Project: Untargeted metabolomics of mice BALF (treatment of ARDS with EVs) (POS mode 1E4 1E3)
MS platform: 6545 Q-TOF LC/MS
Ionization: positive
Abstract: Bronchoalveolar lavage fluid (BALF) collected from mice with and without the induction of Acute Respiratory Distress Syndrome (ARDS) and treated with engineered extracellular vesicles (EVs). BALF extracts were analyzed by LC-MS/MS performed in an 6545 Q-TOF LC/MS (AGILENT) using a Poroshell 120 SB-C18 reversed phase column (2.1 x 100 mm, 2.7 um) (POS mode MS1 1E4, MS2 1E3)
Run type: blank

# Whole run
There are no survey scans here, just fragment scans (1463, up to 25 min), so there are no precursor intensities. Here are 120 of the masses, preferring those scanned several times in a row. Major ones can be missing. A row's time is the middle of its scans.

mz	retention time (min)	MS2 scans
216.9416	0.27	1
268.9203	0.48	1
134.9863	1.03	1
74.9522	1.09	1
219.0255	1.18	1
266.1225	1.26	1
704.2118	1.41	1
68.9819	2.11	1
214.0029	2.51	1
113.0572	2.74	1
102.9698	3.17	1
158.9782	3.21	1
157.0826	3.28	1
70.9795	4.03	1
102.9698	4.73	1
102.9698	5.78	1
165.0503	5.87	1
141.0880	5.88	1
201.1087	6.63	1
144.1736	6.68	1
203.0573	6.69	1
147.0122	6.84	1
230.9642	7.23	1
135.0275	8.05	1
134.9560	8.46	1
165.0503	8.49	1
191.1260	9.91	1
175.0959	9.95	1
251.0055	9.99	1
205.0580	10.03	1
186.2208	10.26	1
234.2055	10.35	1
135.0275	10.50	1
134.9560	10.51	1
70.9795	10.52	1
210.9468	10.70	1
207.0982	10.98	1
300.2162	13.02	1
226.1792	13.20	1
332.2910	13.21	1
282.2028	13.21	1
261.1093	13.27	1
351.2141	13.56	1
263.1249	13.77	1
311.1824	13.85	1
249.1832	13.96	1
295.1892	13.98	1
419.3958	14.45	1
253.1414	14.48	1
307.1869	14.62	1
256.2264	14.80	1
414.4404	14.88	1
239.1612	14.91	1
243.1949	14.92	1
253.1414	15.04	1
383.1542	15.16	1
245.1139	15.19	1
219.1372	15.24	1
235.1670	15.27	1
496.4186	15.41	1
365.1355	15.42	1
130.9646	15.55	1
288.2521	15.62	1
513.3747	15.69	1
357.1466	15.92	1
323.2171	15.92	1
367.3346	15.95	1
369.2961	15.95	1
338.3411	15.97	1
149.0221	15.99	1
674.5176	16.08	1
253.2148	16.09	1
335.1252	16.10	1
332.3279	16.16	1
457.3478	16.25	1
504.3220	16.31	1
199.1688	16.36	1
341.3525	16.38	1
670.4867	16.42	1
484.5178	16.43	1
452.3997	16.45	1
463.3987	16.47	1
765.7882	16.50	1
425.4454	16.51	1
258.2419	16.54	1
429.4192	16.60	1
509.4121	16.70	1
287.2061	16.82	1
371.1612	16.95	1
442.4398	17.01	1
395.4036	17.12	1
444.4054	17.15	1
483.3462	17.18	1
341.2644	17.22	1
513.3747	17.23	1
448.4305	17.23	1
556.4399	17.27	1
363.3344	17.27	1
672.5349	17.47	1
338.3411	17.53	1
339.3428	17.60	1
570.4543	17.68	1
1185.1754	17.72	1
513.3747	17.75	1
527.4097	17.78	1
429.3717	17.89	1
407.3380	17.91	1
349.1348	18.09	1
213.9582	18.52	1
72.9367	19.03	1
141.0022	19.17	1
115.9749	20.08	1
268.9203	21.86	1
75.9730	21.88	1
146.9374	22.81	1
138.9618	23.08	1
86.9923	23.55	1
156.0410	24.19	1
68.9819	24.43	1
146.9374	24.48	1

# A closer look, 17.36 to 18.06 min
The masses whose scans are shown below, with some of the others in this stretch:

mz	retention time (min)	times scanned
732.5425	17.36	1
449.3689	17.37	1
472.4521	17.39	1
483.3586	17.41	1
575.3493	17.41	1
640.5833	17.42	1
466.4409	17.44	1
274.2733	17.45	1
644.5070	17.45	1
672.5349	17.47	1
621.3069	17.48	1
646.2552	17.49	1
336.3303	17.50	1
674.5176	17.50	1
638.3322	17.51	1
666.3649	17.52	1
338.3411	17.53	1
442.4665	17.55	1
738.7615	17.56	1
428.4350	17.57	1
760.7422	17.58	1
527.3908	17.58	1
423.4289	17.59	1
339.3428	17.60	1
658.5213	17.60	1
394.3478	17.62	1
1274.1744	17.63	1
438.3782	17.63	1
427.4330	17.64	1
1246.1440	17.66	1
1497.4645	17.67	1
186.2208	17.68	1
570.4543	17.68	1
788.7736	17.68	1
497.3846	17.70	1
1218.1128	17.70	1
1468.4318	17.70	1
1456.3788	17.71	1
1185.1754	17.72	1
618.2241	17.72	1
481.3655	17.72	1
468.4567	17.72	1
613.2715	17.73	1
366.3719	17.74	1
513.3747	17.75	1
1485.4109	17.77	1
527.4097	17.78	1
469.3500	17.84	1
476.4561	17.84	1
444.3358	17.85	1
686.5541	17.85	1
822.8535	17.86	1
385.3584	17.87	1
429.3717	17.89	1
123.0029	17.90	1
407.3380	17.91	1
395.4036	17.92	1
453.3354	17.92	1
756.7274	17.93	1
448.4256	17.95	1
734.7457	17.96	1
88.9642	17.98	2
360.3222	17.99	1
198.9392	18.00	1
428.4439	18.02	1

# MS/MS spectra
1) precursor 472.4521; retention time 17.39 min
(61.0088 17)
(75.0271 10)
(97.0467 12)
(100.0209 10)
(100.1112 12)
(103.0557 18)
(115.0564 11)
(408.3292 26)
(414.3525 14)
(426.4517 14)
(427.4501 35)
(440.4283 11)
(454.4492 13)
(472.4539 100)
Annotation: No annotation.

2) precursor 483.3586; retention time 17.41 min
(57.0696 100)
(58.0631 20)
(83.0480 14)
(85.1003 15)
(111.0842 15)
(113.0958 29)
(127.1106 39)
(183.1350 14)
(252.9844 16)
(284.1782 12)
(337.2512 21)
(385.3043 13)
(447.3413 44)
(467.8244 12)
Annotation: No confident match or formula.

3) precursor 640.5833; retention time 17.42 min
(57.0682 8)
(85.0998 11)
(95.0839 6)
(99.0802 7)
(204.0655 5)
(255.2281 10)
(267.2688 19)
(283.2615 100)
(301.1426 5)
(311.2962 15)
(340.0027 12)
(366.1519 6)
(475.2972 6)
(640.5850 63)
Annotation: No annotation.

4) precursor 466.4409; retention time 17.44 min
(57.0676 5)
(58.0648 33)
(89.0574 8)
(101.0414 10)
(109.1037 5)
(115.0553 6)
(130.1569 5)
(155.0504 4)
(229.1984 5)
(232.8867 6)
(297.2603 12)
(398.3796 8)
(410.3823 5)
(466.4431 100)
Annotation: Precursor loses C5H8 to 398.3796. Ranked ion formulas (unconfirmed): C33H56N+ 0.23.

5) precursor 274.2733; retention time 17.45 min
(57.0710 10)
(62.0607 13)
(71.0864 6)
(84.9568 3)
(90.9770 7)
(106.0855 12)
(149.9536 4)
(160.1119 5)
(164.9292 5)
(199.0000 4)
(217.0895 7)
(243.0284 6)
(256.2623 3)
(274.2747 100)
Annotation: The ion is C16H36NO2+. Confidence 0.94.
Peak formulas, by exact mass:
  57.0710: C4H9+
  62.0607: C2H8NO+
  71.0864: C5H11+
  106.0855: C4H12NO2+
  256.2623: C16H34NO+ (H2O lost)
  274.2747: C16H36NO2+ (precursor)
Possible structures for C16H32O2 [M+NH4]+ (probability):
  Palmitic acid, CCCCCCCCCCCCCCCC(=O)O 20%
  Methyl pentadecanoate, CCCCCCCCCCCCCCC(=O)OC 5%
  other 75%

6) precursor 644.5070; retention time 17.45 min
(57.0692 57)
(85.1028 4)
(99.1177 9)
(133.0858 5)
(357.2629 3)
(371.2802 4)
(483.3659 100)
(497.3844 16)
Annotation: Ion C36H70NO8+, likely [M+NH4]+ of C36H66O8; structure open. Confidence 0.98.
Peak formulas, by exact mass:
  57.0692: C4H9+
  99.1177: C7H15+
  371.2802: C21H39O5+
  483.3659: C28H51O6+
  497.3844: C29H53O6+
Possible structures for C36H66O8 [M+NH4]+ (probability):
  2,3,4-tris(2-ethylhexanoyloxy)butyl 2-ethylhexanoate, CCCCC(CC)C(=O)OCC(OC(=O)C(CC)CCCC)C(COC(=O)C(CC)CCCC)OC(=O)C(CC)CCCC 19%
  CCCCC(CC)C(=O)OCC(COC(=O)C(CC)CCC)(COC(=O)C(CC)CCCC)COC(=O)C(CC)CCCC (in silico) 16%
  other 65%

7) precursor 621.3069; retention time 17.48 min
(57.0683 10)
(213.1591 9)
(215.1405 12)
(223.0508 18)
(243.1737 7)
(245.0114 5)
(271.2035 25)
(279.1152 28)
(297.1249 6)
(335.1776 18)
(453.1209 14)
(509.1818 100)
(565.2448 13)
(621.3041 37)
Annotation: Ion C33H51O7P2+, likely [M+H]+ of C33H50O7P2; structure open. Confidence 0.93. Likely class: Benzene and substituted derivatives.
Peak formulas, by exact mass:
  57.0683: C4H9+
  243.1737: C17H23O+
  245.0114: C9H11O4P2+
  271.2035: C19H27O+
  453.1209: C21H27O7P2+
  509.1818: C25H35O7P2+
  565.2448: C29H43O7P2+ (C4H8 lost)
  621.3041: C33H51O7P2+ (precursor)

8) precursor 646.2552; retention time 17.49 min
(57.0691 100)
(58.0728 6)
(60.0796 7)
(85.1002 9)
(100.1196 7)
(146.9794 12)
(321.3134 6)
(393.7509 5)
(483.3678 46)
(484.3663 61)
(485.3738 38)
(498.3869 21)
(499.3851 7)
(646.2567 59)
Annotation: Unknown.

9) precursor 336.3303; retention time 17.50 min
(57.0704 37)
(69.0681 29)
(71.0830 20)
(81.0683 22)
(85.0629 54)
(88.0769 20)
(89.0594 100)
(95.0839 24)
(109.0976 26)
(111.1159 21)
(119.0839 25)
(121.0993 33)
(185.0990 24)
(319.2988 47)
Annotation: The ion is C22H42NO+. A better scan would help confirm this. Some main peaks are unassigned, so the spectrum may be mixed.

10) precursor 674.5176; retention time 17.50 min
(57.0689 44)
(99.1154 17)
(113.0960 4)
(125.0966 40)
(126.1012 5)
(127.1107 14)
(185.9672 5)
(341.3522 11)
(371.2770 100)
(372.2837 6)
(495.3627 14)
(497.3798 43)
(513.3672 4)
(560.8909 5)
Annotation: Not annotated.

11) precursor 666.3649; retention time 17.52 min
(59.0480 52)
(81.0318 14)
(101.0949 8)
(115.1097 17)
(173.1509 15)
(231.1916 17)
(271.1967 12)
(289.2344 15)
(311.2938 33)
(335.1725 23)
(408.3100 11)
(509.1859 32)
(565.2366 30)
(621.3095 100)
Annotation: Precursor loses C2H7N to 621.3095.

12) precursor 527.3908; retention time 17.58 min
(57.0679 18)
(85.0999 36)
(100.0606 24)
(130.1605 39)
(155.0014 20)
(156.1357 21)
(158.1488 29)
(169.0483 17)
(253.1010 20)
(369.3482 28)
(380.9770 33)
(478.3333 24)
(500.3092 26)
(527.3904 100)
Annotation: Not annotated.

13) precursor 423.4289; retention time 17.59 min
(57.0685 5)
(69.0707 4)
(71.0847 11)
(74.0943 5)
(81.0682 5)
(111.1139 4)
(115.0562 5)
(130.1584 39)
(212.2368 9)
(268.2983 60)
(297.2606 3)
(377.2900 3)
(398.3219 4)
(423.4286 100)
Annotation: Tentative composition C27H55N2O+. A better scan would help confirm this. Confidence 0.72.
Peak formulas, by exact mass:
  57.0685: C4H9+
  69.0707: C5H9+
  71.0847: C5H11+
  130.1584: C8H20N+
  212.2368: C14H30N+
  268.2983: C18H38N+
  423.4286: C27H55N2O+ (precursor)
Possible structures for C27H54N2O [M+H]+ (probability):
  CCCCCCCCC=CCCCCCCCCNC(=O)NCCCCCCCC (in silico) 13%
  other 87%

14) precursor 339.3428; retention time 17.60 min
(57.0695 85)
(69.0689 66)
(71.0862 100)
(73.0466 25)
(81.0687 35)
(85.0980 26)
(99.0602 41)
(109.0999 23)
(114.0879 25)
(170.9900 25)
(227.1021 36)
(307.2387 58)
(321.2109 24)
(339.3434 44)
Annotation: No confident match or formula.

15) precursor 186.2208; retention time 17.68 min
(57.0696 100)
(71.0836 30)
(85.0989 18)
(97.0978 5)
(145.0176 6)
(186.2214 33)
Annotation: Ranked ion formulas (unconfirmed): C12H28N+ 0.12.

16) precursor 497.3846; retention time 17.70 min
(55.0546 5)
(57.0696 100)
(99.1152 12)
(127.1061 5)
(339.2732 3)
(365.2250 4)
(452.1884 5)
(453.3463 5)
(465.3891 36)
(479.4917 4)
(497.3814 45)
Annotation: Ion C29H53O6+, likely [M+H-H2O]+ of C29H54O7; structure open. A better scan would help confirm this. Confidence 0.78.
Peak formulas, by exact mass:
  55.0546: C4H7+
  57.0696: C4H9+
  99.1152: C7H15+
  497.3814: C29H53O6+ (precursor)
Possible structures for C29H54O7 [M+H-H2O]+ (probability):
  CCCCC(CC)C(=O)OCC(CO)(COC(=O)C(CC)CCCC)COC(=O)C(CC)CCCC 35%
  CCCC(CCC)C(=O)OCC(CO)(COC(=O)C(CCC)CCC)COC(=O)C(CCC)CCC (in silico) 3%
  other 62%

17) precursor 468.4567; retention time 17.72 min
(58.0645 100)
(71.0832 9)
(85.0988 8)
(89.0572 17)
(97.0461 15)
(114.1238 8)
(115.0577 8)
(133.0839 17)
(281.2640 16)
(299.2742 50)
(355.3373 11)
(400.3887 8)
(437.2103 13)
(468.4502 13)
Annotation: Unassigned.

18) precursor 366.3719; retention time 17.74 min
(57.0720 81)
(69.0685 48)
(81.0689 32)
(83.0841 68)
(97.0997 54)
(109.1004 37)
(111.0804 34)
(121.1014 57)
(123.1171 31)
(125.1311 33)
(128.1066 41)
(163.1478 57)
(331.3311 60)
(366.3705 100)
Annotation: Tentative composition C24H48NO+. Confidence 0.58.
Peak formulas, by exact mass:
  69.0685: C5H9+
  81.0689: C6H9+
  83.0841: C6H11+
  97.0997: C7H13+
  109.1004: C8H13+
  111.0804: C7H11O+
  121.1014: C9H13+
  123.1171: C9H15+
  125.1311: C9H17+
  128.1066: C7H14NO+
  163.1478: C12H19+
  366.3705: C24H48NO+ (precursor)

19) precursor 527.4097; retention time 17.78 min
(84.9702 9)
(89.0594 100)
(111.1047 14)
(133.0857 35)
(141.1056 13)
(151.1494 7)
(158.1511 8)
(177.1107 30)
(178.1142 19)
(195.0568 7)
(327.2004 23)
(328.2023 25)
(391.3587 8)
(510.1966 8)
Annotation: No annotation.

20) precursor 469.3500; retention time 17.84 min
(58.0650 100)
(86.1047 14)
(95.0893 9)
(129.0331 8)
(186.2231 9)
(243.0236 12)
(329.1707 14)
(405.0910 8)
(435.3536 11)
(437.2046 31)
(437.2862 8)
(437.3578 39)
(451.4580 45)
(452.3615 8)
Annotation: Tentative composition C27H49O6+. A better scan would help confirm this.

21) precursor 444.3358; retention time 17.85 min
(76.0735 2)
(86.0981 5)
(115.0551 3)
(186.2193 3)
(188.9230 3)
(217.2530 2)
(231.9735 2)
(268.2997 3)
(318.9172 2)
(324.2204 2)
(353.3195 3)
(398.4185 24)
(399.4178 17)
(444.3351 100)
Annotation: Precursor loses C6H8O6 to 268.2997.

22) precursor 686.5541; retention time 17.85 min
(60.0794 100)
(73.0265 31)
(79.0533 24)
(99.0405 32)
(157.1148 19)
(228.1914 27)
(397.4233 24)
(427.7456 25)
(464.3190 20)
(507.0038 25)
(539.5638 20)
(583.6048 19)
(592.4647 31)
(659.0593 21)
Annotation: Tentative composition C39H76NO8+. A better scan would help confirm this.

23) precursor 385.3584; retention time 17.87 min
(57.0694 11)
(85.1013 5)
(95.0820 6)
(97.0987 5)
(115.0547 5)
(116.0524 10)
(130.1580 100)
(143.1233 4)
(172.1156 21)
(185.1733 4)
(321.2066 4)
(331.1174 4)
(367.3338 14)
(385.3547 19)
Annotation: Tentative composition C23H49N2S+. A better scan would help confirm this. Confidence 0.69.
Peak formulas, by exact mass:
  57.0694: C4H9+
  85.1013: C6H13+
  116.0524: C5H10NS+
  130.1580: C8H20N+
  172.1156: C9H18NS+
Possible structures for C23H48N2S [M+H]+ (probability):
  CCCCCCCCCCCCCCNC(=S)N(CCCC)CCCC (in silico) 14%
  other 86%

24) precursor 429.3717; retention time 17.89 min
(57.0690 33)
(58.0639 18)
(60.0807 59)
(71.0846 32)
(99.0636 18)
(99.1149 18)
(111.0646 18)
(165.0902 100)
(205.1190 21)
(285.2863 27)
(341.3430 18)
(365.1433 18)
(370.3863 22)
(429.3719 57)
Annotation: Ranked ion formulas (unconfirmed): C24H49N2O4+ 0.15.

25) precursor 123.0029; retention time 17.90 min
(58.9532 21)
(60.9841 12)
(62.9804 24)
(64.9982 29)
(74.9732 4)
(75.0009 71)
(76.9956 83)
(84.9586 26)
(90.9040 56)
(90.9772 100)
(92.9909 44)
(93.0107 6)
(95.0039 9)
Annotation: Reads as inorganic or metal-containing ion. A better scan would help confirm this. Confidence 0.73.

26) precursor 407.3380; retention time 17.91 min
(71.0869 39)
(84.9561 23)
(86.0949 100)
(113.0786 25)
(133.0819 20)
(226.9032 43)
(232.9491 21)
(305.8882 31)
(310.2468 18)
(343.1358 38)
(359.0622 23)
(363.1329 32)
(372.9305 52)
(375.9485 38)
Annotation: No annotation.

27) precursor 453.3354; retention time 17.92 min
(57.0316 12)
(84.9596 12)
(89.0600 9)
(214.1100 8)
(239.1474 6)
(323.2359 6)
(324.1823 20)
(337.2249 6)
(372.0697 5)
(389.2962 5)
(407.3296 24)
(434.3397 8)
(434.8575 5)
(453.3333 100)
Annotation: Precursor loses CH2O2 to 407.3296.

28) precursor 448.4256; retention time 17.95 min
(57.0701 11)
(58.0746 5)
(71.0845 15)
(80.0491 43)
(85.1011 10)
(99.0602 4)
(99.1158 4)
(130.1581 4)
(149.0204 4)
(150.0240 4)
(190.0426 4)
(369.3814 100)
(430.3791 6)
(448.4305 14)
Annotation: Ranked ion formulas (unconfirmed): C28H54N3O+ 0.11.

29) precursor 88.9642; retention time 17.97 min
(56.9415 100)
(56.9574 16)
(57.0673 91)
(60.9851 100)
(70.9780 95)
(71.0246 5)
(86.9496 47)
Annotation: Reads as inorganic or metal-containing ion. Confidence 0.80.

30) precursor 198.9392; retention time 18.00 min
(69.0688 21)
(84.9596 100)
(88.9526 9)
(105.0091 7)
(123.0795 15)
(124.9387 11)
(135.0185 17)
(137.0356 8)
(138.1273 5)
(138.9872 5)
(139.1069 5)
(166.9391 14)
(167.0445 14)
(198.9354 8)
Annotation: Precursor loses C2H2O3 to 124.9387.

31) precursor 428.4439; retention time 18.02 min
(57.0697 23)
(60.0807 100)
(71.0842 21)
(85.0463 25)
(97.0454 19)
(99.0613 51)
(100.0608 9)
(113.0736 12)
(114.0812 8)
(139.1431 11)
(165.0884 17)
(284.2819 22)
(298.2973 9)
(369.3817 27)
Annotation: Unknown.

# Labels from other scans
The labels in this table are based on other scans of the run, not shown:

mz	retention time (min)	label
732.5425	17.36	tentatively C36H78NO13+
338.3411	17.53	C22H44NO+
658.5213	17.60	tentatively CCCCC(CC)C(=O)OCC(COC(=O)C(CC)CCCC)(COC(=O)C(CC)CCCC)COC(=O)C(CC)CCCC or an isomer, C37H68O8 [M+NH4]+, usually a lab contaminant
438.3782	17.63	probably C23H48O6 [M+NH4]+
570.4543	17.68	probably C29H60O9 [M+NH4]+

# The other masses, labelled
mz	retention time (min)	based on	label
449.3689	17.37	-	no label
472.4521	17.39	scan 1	no label
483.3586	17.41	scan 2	no label
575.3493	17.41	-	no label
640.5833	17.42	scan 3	no label
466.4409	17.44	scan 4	no label
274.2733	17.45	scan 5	C16H36NO2+
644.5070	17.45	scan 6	probably C36H66O8 [M+NH4]+
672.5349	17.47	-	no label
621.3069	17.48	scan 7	probably C33H50O7P2 [M+H]+
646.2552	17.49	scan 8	no label
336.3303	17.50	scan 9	probably C22H42NO+ (the spectrum may be mixed)
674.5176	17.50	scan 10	no label
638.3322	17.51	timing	probably [M+NH4]+ of the molecule that gives 621.3069 (C33H50O7P2)
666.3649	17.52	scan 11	no label
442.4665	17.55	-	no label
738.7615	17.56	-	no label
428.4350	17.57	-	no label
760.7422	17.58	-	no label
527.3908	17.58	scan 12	no label
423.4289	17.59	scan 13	tentatively C27H55N2O+
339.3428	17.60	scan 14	no label
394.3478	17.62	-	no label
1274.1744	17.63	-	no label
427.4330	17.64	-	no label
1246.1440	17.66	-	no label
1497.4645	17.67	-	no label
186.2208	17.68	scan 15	no label
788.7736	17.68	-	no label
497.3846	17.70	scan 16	probably C29H54O7 [M+H-H2O]+
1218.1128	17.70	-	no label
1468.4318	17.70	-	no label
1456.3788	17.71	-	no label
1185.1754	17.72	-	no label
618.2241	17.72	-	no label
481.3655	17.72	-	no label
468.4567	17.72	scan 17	no label
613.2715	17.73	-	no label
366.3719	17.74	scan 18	tentatively C24H48NO+
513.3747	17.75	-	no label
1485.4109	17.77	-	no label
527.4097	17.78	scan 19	no label
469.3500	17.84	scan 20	tentatively C27H49O6+
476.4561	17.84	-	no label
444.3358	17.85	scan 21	no label
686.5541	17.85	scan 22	tentatively C39H76NO8+
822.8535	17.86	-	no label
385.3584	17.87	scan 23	tentatively C23H49N2S+
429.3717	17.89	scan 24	no label
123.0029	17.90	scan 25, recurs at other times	probably an inorganic or metal-containing ion (perhaps background, or a peak's tail)
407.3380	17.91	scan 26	no label
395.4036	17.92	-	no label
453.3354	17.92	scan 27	no label
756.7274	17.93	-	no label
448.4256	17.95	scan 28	no label
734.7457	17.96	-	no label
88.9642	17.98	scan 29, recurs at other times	probably an inorganic or metal-containing ion (perhaps background, or a peak's tail)
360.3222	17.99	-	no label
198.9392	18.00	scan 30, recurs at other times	no label (perhaps background, or a peak's tail)
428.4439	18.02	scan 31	no label

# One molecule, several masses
- At 17.48 min, 2 masses probably come from one molecule, C33H50O7P2: 621.3069 [M+H]+ and 638.3322 [M+NH4]+.